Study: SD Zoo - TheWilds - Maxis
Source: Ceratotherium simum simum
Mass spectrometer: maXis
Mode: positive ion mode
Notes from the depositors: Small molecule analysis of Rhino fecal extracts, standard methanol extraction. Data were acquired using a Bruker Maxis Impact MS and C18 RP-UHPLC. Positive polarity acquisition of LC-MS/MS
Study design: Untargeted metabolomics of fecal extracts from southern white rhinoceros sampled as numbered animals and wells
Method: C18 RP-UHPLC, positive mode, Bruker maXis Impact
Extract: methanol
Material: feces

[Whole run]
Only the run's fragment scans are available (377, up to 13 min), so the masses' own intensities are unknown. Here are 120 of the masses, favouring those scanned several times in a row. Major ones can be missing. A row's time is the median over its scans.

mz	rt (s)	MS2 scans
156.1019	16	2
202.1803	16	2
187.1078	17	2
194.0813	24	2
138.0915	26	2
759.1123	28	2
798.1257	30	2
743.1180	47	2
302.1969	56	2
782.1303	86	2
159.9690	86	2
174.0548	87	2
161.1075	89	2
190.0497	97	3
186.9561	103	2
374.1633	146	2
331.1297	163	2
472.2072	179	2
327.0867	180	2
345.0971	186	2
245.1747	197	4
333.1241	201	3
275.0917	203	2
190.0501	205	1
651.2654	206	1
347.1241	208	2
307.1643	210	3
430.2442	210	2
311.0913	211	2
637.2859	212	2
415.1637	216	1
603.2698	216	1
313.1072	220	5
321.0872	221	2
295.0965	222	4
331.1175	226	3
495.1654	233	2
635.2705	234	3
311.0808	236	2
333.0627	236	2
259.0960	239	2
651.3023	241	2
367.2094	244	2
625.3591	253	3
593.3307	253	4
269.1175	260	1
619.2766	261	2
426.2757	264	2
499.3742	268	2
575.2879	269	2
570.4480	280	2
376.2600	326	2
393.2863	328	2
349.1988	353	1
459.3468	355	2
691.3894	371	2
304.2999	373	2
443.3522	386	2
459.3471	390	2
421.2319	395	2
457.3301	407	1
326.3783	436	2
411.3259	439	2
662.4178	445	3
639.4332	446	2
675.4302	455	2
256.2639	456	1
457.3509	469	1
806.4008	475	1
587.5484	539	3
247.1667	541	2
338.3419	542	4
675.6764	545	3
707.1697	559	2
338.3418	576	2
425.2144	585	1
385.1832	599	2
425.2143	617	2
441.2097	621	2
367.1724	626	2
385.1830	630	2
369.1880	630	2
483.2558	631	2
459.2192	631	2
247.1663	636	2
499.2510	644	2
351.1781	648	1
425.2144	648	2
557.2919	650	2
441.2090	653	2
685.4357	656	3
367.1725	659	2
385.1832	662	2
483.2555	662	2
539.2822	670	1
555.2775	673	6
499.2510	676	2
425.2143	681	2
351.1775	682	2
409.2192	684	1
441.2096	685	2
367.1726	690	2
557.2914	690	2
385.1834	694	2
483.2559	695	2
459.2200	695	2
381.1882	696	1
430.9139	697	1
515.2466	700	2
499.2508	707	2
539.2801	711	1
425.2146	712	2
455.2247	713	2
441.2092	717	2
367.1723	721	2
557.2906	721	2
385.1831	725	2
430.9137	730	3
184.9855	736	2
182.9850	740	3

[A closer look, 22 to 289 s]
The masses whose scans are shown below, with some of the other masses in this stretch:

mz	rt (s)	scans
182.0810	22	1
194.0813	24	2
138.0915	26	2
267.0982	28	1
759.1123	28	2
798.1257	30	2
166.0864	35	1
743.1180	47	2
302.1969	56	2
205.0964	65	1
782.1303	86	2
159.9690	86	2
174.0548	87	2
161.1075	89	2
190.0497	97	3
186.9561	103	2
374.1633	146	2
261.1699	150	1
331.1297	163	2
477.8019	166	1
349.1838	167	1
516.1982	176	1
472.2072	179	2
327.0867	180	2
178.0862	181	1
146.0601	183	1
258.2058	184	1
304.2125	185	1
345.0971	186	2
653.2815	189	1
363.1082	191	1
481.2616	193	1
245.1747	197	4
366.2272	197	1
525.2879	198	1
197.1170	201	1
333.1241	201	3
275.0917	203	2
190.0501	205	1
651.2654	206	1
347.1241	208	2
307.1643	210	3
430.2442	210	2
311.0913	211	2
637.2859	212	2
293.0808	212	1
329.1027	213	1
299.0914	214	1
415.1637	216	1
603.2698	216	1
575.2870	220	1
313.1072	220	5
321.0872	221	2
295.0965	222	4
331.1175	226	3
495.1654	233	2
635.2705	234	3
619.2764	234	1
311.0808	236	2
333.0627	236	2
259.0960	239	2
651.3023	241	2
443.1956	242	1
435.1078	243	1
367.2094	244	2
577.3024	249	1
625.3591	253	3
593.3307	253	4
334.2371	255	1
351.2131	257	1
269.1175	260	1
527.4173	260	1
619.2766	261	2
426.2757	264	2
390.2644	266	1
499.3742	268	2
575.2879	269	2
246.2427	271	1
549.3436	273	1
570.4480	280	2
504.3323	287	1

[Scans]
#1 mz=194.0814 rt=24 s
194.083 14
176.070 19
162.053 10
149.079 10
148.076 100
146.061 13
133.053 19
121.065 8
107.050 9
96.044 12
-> Ion C10H12NO3+, likely [M+H]+ of C10H11NO3; structure open. (p = 0.88).
Peak assignments: m/z 96.044 C5H6NO+ (loss of C5H6O2); m/z 107.050 C7H7O+ (loss of C3H5NO2); m/z 121.065 C8H9O+ (loss of C2H3NO2); m/z 146.061 C9H8NO+ (loss of CH4O2); m/z 148.076 C9H10NO+ (loss of CH2O2); m/z 176.070 C10H10NO2+ (loss of H2O); m/z 194.083 C10H12NO3+ (precursor)
Structure candidates for C10H11NO3 [M+H]+, most likely first: actarit, CC(=O)Nc1ccc(CC(=O)O)cc1 (0.07); 3-hydroxy-4-methoxy-3-methyl-1H-indol-2-one, COc1cccc2c1C(C)(O)C(=O)N2 (0.03); 7-hydroxy-1,2,3,4-tetrahydroisoquinoline-3-carboxylic acid, O=C(O)C1Cc2ccc(O)cc2CN1 (0.03); other (0.87)

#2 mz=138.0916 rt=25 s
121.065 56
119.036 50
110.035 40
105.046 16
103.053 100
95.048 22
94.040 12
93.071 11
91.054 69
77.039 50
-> Ion formula C8H12NO+; adduct and structure open. A better scan would help confirm this.

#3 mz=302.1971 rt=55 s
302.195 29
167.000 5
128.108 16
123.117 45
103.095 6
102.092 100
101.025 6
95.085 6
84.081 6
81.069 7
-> Ion formula probably C15H28NO5+. A better scan would help confirm this. (p = 0.73).
Peak assignments: m/z 81.069 C6H9+; m/z 84.081 C5H10N+; m/z 95.085 C7H11+; m/z 102.092 C5H12NO+; m/z 123.117 C9H15+; m/z 302.195 C15H28NO5+ (precursor)

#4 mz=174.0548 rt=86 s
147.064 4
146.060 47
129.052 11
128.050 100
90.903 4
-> Tentatively 2-quinolinecarboxylic acid, O=C(O)c1ccc2ccccc2n1 (C10H7NO2, [M+H]+). (p = 0.64).
Peak assignments: m/z 128.050 C9H6N+ (loss of CH2O2); m/z 146.060 C9H8NO+ (loss of CO)
Structure candidates for C10H7NO2 [M+H]+, most likely first: 2-quinolinecarboxylic acid, O=C(O)c1ccc2ccccc2n1 (0.64); other (0.36)

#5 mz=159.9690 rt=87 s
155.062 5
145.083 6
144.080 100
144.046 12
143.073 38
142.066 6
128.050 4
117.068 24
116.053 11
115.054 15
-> Not annotated.

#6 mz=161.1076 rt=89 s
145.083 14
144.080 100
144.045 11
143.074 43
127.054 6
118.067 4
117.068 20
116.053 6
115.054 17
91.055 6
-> Likely Tryptamine, NCCc1c[nH]c2ccccc12 (C10H12N2, [M+H]+). (p = 0.82).
Peak assignments: m/z 91.055 C7H7+ (loss of C3H6N2); m/z 115.054 C9H7+ (loss of CH6N2); m/z 144.080 C10H10N+ (loss of NH3)
Structure candidates for C10H12N2 [M+H]+, most likely first: Tryptamine, NCCc1c[nH]c2ccccc12 (0.82); other (0.18)

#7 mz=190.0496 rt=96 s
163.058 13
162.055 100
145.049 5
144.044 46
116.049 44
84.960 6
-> Tentatively Kynurenic acid, O=C(O)c1cc(=O)c2ccccc2[nH]1 or a related isomer (C10H7NO3, [M+H]+). (p = 0.54).
Peak assignments: m/z 116.049 C8H6N+ (loss of C2H2O3); m/z 144.044 C9H6NO+ (loss of CH2O2); m/z 162.055 C9H8NO2+ (loss of CO)
Structure candidates for C10H7NO3 [M+H]+, most likely first: Kynurenic acid, O=C(O)c1cc(=O)c2ccccc2[nH]1 (0.46); 8-hydroxy-2-quinolinecarboxylic acid, O=C(O)c1ccc2cccc(O)c2n1 (0.05); other (0.49)

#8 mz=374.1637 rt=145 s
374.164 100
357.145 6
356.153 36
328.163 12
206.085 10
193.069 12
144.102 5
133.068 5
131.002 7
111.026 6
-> Ion formula probably C17H28NO6S+. A better scan would help confirm this. (p = 0.78).
Peak assignments: m/z 111.026 C6H7S+; m/z 133.068 C6H13OS+; m/z 144.102 C7H14NO2+; m/z 193.069 C11H13OS+; m/z 206.085 C8H16NO3S+; m/z 356.153 C17H26NO5S+ (loss of H2O); m/z 374.164 C17H28NO6S+ (precursor)

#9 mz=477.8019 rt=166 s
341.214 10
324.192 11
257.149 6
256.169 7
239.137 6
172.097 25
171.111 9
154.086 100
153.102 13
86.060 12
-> Small ions: 172.097 C8H14NO3+, 154.086 C8H12NO2+, 86.060 C4H8NO+.

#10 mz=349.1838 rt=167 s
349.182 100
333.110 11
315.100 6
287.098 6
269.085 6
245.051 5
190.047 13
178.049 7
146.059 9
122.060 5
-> Ion formula probably C14H30NaO8+. Another ion of the same compound would help confirm this.

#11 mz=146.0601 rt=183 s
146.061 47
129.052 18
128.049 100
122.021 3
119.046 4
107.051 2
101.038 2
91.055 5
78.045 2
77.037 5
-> Ion formula C9H8NO+; adduct and structure open. A better scan would help confirm this. (p = 0.98).
Peak assignments: m/z 91.055 C7H7+ (loss of C2HNO); m/z 128.049 C9H6N+ (loss of H2O); m/z 146.061 C9H8NO+ (precursor)

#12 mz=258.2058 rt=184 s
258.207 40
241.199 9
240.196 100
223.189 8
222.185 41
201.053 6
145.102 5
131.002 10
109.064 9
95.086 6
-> Ion formula C14H28NO3+; adduct and structure open. A better scan would help confirm this. (p = 0.93).
Peak assignments: m/z 95.086 C7H11+; m/z 109.064 C7H9O+; m/z 145.102 C11H13+; m/z 222.185 C14H24NO+ (loss of 2 H2O); m/z 240.196 C14H26NO2+ (loss of H2O); m/z 258.207 C14H28NO3+ (precursor)

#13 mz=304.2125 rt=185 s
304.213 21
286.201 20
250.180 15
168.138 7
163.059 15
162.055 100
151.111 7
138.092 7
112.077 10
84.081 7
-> Ion C15H30NO5+, likely [M+H]+ of C15H29NO5; structure open.

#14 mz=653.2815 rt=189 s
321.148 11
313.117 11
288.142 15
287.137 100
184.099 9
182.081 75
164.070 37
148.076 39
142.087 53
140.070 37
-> Ion formula probably C33H41N4O10+. (p = 0.52).
Peak assignments: m/z 140.070 C7H10NO2+; m/z 142.087 C7H12NO2+; m/z 148.076 C9H10NO+; m/z 164.070 C9H10NO2+; m/z 182.081 C9H12NO3+; m/z 287.137 C13H21NO6+•; m/z 313.117 C14H19NO7+•; m/z 321.148 C21H21O3+

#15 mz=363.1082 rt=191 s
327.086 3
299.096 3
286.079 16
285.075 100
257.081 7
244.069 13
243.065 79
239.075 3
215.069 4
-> Ion C18H19O8+, likely [M+H]+ of C18H18O8; structure open. (p = 0.86).
Peak assignments: m/z 243.065 C14H11O4+; m/z 257.081 C15H13O4+; m/z 285.075 C16H13O5+ (loss of C2H6O3)

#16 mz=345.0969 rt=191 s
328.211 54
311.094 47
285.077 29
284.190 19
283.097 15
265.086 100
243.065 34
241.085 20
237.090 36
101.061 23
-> Ion formula probably C18H17O7+. A better scan would help confirm this. (p = 0.76).
Peak assignments: m/z 101.061 C5H9O2+; m/z 241.085 C15H13O3+; m/z 243.065 C14H11O4+; m/z 265.086 C17H13O3+ (loss of CH4O4); m/z 283.097 C17H15O4+ (loss of CH2O3); m/z 285.077 C16H13O5+ (loss of C2H4O2)

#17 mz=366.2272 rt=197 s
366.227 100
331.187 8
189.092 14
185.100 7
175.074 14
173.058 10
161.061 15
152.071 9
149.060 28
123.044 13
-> Ion formula C20H32NO5+; adduct and structure open. A better scan would help confirm this.

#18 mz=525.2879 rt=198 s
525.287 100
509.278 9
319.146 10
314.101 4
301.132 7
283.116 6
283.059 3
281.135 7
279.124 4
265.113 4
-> Ion formula probably C22H46NaO12+. Another ion of the same compound would help confirm this.

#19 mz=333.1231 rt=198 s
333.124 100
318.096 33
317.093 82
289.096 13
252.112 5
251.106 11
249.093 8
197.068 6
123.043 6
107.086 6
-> Ion C20H17N2O3+, likely [M+H]+ of C20H16N2O3; structure open. A better scan would help confirm this. (p = 0.83).
Peak assignments: m/z 107.086 C8H11+; m/z 251.106 C17H15O2+ (loss of C3H2N2O); m/z 289.096 C18H13N2O2+ (loss of C2H4O); m/z 317.093 C19H13N2O3+ (loss of CH4); m/z 333.124 C20H17N2O3+ (precursor)

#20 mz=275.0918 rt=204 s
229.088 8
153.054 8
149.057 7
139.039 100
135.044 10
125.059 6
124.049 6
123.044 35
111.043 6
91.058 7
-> Ion C15H15O5+, likely [M+H]+ of C15H14O5; structure open. A better scan would help confirm this. (p = 0.86).
Peak assignments: m/z 125.059 C7H9O2+; m/z 135.044 C8H7O2+; m/z 139.039 C7H7O3+; m/z 153.054 C8H9O3+
Structure candidates for C15H14O5 [M+H]+, most likely first: Afzelechin, Oc1ccc(C2Oc3cc(O)cc(O)c3CC2O)cc1 (0.12); Oc1ccc(C2OC2Cc2cc(O)cc(O)c2O)cc1 (0.03); other (0.85)

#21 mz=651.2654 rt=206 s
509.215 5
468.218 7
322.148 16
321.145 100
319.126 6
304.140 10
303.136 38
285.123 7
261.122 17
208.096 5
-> Ion formula probably C33H39N4O10+. (p = 0.64).
Peak assignments: m/z 208.096 C11H14NO3+; m/z 285.123 C16H17N2O3+; m/z 303.136 C19H17N3O+•; m/z 319.126 C11H19N4O7+; m/z 321.145 C16H21N2O5+; m/z 468.218 C30H30NO4+; m/z 509.215 C24H33N2O10+

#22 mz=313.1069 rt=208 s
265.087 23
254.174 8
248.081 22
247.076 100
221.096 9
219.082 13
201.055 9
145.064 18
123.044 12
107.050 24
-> Ion C18H17O5+, likely [M+H]+ of C18H16O5; structure open. (p = 0.78).
Peak assignments: m/z 107.050 C7H7O+; m/z 145.064 C10H9O+; m/z 201.055 C12H9O3+; m/z 219.082 C16H11O+ (loss of C2H6O4); m/z 221.096 C16H13O+ (loss of C2H4O4); m/z 247.076 C17H11O2+; m/z 265.087 C17H13O3+ (loss of CH4O2)

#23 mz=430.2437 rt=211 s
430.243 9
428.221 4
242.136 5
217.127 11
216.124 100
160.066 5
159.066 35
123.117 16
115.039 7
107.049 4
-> Likely COC(=O)CCC(=O)OCCN1C(C)(C)CC(OC(=O)CCC(=O)OC)CC1(C)C (C21H35NO8, [M+H]+). (p = 0.75).
Peak assignments: m/z 107.049 C7H7O+; m/z 115.039 C5H7O3+ (piece *C(=O)CCC(=O)OC); m/z 123.117 C9H15+; m/z 159.066 C7H11O4+ (piece *CCOC(=O)CCC(=O)OC); m/z 216.124 C10H18NO4+; m/z 430.243 C21H36NO8+ (precursor)
Structure candidates for C21H35NO8 [M+H]+, most likely first: COC(=O)CCC(=O)OCCN1C(C)(C)CC(OC(=O)CCC(=O)OC)CC1(C)C (0.75); other (0.25)

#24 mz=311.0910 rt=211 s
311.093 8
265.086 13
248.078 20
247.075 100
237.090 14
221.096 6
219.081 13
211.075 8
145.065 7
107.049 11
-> Ion C18H15O5+, likely [M+H]+ of C18H14O5; structure open. (p = 0.88).
Peak assignments: m/z 107.049 C7H7O+; m/z 145.065 C10H9O+; m/z 211.075 C14H11O2+; m/z 219.081 C16H11O+ (loss of C2H4O4); m/z 221.096 C16H13O+ (loss of C2H2O4); m/z 237.090 C16H13O2+ (loss of C2H2O3); m/z 247.075 C17H11O2+ (loss of CH2O2 + H2O); m/z 265.086 C17H13O3+ (loss of CH2O2); m/z 311.093 C18H15O5+ (precursor)

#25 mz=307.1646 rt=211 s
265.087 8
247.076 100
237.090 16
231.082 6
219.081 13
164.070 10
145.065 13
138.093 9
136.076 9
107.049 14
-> Ion formula C16H23N2O4+; adduct and structure open. A better scan would help confirm this. Some main peaks are unassigned, so the spectrum may be mixed.

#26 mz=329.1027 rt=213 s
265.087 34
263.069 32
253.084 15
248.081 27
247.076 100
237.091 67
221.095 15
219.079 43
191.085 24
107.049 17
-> Ion C18H17O6+, likely [M+H]+ of C18H16O6; structure open. (p = 0.90).
Peak assignments: m/z 107.049 C7H7O+; m/z 191.085 C15H11+; m/z 221.095 C16H13O+; m/z 237.091 C16H13O2+ (loss of C2H4O4); m/z 247.076 C17H11O2+

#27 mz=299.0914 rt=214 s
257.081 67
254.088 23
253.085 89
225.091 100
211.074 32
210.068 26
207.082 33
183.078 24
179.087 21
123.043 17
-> Ion formula C17H15O5+; adduct and structure open. A better scan would help confirm this. (p = 0.98).
Peak assignments: m/z 210.068 C14H10O2+•; m/z 225.091 C15H13O2+ (loss of C2H2O3); m/z 253.085 C16H13O3+ (loss of CH2O2); m/z 257.081 C15H13O4+ (loss of C2H2O)
Structure candidates for C17H14O5 [M+H]+, most likely first: Eutypoid D, O=C1OCC(Cc2ccc(O)cc2)=C1c1cc(O)cc(O)c1 (0.17); O=C1C=C(c2ccc(O)cc2O)C(Cc2ccc(O)cc2)O1 (0.07); O=C1OC(Cc2ccc(O)cc2)C(c2ccc(O)cc2)=C1O (0.04); O=C1OCC(Cc2cc(O)cc(O)c2)=C1c1ccc(O)cc1 (0.04); Ornatipolide, O=C1Cc2ccc(cc2)Oc2cc(ccc2O)CCOC1=O (0.03); other (0.65)

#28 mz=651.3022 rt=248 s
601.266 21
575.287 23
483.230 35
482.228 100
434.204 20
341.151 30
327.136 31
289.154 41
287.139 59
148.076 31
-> Ion C34H43N4O9+, likely [M+H]+ of C34H42N4O9; structure open. (p = 0.77).
Peak assignments: m/z 148.076 C9H10NO+; m/z 287.139 C16H19N2O3+; m/z 289.154 C16H21N2O3+; m/z 327.136 C21H17N3O+•; m/z 341.151 C19H21N2O4+; m/z 434.204 C22H30N2O7+•; m/z 482.228 C26H32N3O6+; m/z 575.287 C32H39N4O6+ (loss of C2H4O3); m/z 601.266 C33H37N4O7+

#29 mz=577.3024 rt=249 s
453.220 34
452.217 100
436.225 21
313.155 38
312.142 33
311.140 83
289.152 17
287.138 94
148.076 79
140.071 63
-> Ion formula probably C32H41N4O6+. (p = 0.58).
Peak assignments: m/z 140.071 C7H10NO2+; m/z 148.076 C9H10NO+; m/z 287.138 C16H19N2O3+; m/z 289.152 C11H21N4O5+; m/z 311.140 C18H19N2O3+; m/z 313.155 C18H21N2O3+; m/z 452.217 C25H30N3O5+

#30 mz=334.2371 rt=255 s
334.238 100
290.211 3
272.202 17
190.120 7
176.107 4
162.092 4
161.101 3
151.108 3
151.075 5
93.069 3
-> Ion formula probably C20H32NO3+.

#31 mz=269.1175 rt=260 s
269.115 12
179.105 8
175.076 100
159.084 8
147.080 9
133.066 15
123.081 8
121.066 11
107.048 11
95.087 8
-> Ion formula C17H17O3+; adduct and structure open. A better scan would help confirm this. (p = 0.98).
Peak assignments: m/z 95.087 C7H11+; m/z 107.048 C7H7O+; m/z 121.066 C8H9O+; m/z 123.081 C8H11O+; m/z 133.066 C9H9O+; m/z 147.080 C10H11O+; m/z 175.076 C11H11O2+ (loss of C6H6O); m/z 269.115 C17H17O3+ (precursor)

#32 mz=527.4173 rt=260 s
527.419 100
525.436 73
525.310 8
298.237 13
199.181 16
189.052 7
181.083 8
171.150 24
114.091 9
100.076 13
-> Ion formula C28H55N4O5+; adduct and structure open. A better scan would help confirm this.

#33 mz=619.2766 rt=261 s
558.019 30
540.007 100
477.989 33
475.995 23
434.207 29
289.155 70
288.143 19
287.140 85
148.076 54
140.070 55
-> Ion C33H39N4O8+, likely [M+H]+ of C33H38N4O8; structure open. (p = 0.92). Likely class: Tetrapyrroles and derivatives.
Peak assignments: m/z 140.070 C7H10NO2+; m/z 148.076 C9H10NO+; m/z 287.140 C16H19N2O3+; m/z 289.155 C16H21N2O3+; m/z 434.207 C25H28N3O4+
Structure candidates for C33H38N4O8 [M+H]+, most likely first: C=CC1=C(C)C(Cc2[nH]c(C3c4[nH]c(CC5NC(=O)C(C)=C5CCO)c(C)c4C(=O)C3C(=O)O)c(CCC(=O)O)c2C)NC1=O (in silico) (0.20); other (0.80)

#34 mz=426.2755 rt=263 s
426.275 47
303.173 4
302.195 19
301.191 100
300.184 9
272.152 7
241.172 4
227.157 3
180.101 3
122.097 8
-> Ion formula probably C25H36N3O3+. (p = 0.69).
Peak assignments: m/z 122.097 C8H12N+; m/z 301.191 C18H25N2O2+; m/z 426.275 C25H36N3O3+ (precursor)

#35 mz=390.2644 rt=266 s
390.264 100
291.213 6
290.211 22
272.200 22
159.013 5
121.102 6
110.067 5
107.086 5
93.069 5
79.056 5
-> Ion formula probably C23H36NO4+. (p = 0.83).
Peak assignments: m/z 93.069 C7H9+; m/z 107.086 C8H11+; m/z 121.102 C9H13+; m/z 272.200 C18H26NO+; m/z 290.211 C18H28NO2+; m/z 390.264 C23H36NO4+ (precursor)

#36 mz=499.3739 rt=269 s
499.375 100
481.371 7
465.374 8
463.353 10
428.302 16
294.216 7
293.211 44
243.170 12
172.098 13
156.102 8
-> Ion formula probably C27H51N2O6+. (p = 0.76).
Peak assignments: m/z 156.102 C8H14NO2+; m/z 243.170 C12H23N2O3+; m/z 293.211 C18H29O3+; m/z 428.302 C23H42NO6+ (loss of C4H9N); m/z 463.353 C27H47N2O4+ (loss of 2 H2O); m/z 499.375 C27H51N2O6+ (precursor)

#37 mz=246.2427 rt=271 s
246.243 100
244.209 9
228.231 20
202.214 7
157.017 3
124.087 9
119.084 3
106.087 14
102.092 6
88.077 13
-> Ion formula C14H32NO2+; adduct and structure open. A better scan would help confirm this.

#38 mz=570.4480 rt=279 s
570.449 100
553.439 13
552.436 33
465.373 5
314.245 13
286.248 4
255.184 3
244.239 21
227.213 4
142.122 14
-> Ion formula probably C31H60N3O6+. (p = 0.51).
Peak assignments: m/z 142.122 C8H16NO+; m/z 244.239 C13H30N3O+; m/z 286.248 C15H32N3O2+; m/z 465.373 C30H47N3O+•; m/z 552.436 C31H58N3O5+ (loss of H2O); m/z 570.449 C31H60N3O6+ (precursor)

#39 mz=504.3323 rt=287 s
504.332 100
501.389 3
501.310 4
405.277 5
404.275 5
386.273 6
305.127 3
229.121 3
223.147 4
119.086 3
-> Ion formula probably C29H46NO6+. A better scan would help confirm this.

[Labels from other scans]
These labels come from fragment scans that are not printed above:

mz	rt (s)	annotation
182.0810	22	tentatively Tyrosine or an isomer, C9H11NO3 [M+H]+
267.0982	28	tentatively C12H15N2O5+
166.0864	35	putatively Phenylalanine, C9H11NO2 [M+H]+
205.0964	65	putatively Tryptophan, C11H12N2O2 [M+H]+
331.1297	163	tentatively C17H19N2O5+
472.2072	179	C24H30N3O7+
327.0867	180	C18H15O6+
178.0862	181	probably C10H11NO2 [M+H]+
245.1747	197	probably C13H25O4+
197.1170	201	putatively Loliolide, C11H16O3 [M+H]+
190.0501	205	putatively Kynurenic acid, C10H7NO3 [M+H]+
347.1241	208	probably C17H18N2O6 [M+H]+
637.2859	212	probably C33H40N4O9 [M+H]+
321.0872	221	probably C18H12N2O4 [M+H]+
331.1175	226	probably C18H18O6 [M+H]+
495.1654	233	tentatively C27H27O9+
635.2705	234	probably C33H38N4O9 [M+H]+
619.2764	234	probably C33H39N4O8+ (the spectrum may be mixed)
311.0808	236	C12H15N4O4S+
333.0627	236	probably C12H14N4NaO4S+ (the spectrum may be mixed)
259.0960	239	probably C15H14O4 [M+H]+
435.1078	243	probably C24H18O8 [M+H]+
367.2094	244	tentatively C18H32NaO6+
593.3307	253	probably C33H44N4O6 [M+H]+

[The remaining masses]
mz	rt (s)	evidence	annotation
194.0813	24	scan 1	probably C10H11NO3 [M+H]+
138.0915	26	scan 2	probably C8H12NO+
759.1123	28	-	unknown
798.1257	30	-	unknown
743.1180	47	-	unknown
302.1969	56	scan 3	tentatively C15H28NO5+
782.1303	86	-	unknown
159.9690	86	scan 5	unknown
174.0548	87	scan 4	tentatively 2-quinolinecarboxylic acid, C10H7NO2 [M+H]+
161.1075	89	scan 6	likely Tryptamine, C10H12N2 [M+H]+
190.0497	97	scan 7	tentatively Kynurenic acid or an isomer, C10H7NO3 [M+H]+
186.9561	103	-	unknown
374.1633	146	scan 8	tentatively C17H28NO6S+
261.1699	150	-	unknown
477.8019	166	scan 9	unknown
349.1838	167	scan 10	tentatively C14H30NaO8+
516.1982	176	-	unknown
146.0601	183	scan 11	probably C9H8NO+
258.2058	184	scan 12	probably C14H28NO3+
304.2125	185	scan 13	probably C15H29NO5 [M+H]+
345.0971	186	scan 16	tentatively C18H17O7+
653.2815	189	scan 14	tentatively C33H41N4O10+
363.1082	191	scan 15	probably C18H18O8 [M+H]+
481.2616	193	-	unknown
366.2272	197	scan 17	probably C20H32NO5+
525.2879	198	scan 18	tentatively C22H46NaO12+
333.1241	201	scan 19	probably C20H16N2O3 [M+H]+
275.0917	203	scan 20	probably C15H14O5 [M+H]+
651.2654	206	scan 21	tentatively C33H39N4O10+
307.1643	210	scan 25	probably C16H23N2O4+ (the spectrum may be mixed)
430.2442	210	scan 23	likely COC(=O)CCC(=O)OCCN1C(C)(C)CC(OC(=O)CCC(=O)OC)CC1(C)C, C21H35NO8 [M+H]+, usually a lab contaminant
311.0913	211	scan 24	probably C18H14O5 [M+H]+
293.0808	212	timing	probably [M+H-2H2O]+ of the molecule that gives 329.1027 (C18H16O6)
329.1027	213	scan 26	probably C18H16O6 [M+H]+
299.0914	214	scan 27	probably C17H15O5+
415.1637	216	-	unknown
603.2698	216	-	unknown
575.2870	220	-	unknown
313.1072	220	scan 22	probably C18H16O5 [M+H]+
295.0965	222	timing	probably [M+H-2H2O]+ of the molecule that gives 331.1175 (C18H18O6)
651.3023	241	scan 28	probably C34H42N4O9 [M+H]+
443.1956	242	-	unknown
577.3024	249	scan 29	tentatively C32H41N4O6+
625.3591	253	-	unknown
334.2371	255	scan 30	tentatively C20H32NO3+
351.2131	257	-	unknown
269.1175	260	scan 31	probably C17H17O3+
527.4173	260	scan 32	probably C28H55N4O5+
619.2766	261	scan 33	probably C33H38N4O8 [M+H]+
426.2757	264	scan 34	tentatively C25H36N3O3+
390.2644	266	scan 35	tentatively C23H36NO4+
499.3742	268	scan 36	tentatively C27H51N2O6+
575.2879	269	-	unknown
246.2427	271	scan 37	probably C14H32NO2+
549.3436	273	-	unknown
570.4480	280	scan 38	tentatively C31H60N3O6+
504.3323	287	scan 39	tentatively C29H46NO6+

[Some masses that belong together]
- At 213 s, 2 masses probably come from one molecule, C18H16O6: 329.1027 [M+H]+ and 293.0808 [M+H-2H2O]+.
- At 226 s, 2 masses probably come from one molecule, C18H18O6: 331.1175 [M+H]+ and 295.0965 [M+H-2H2O]+.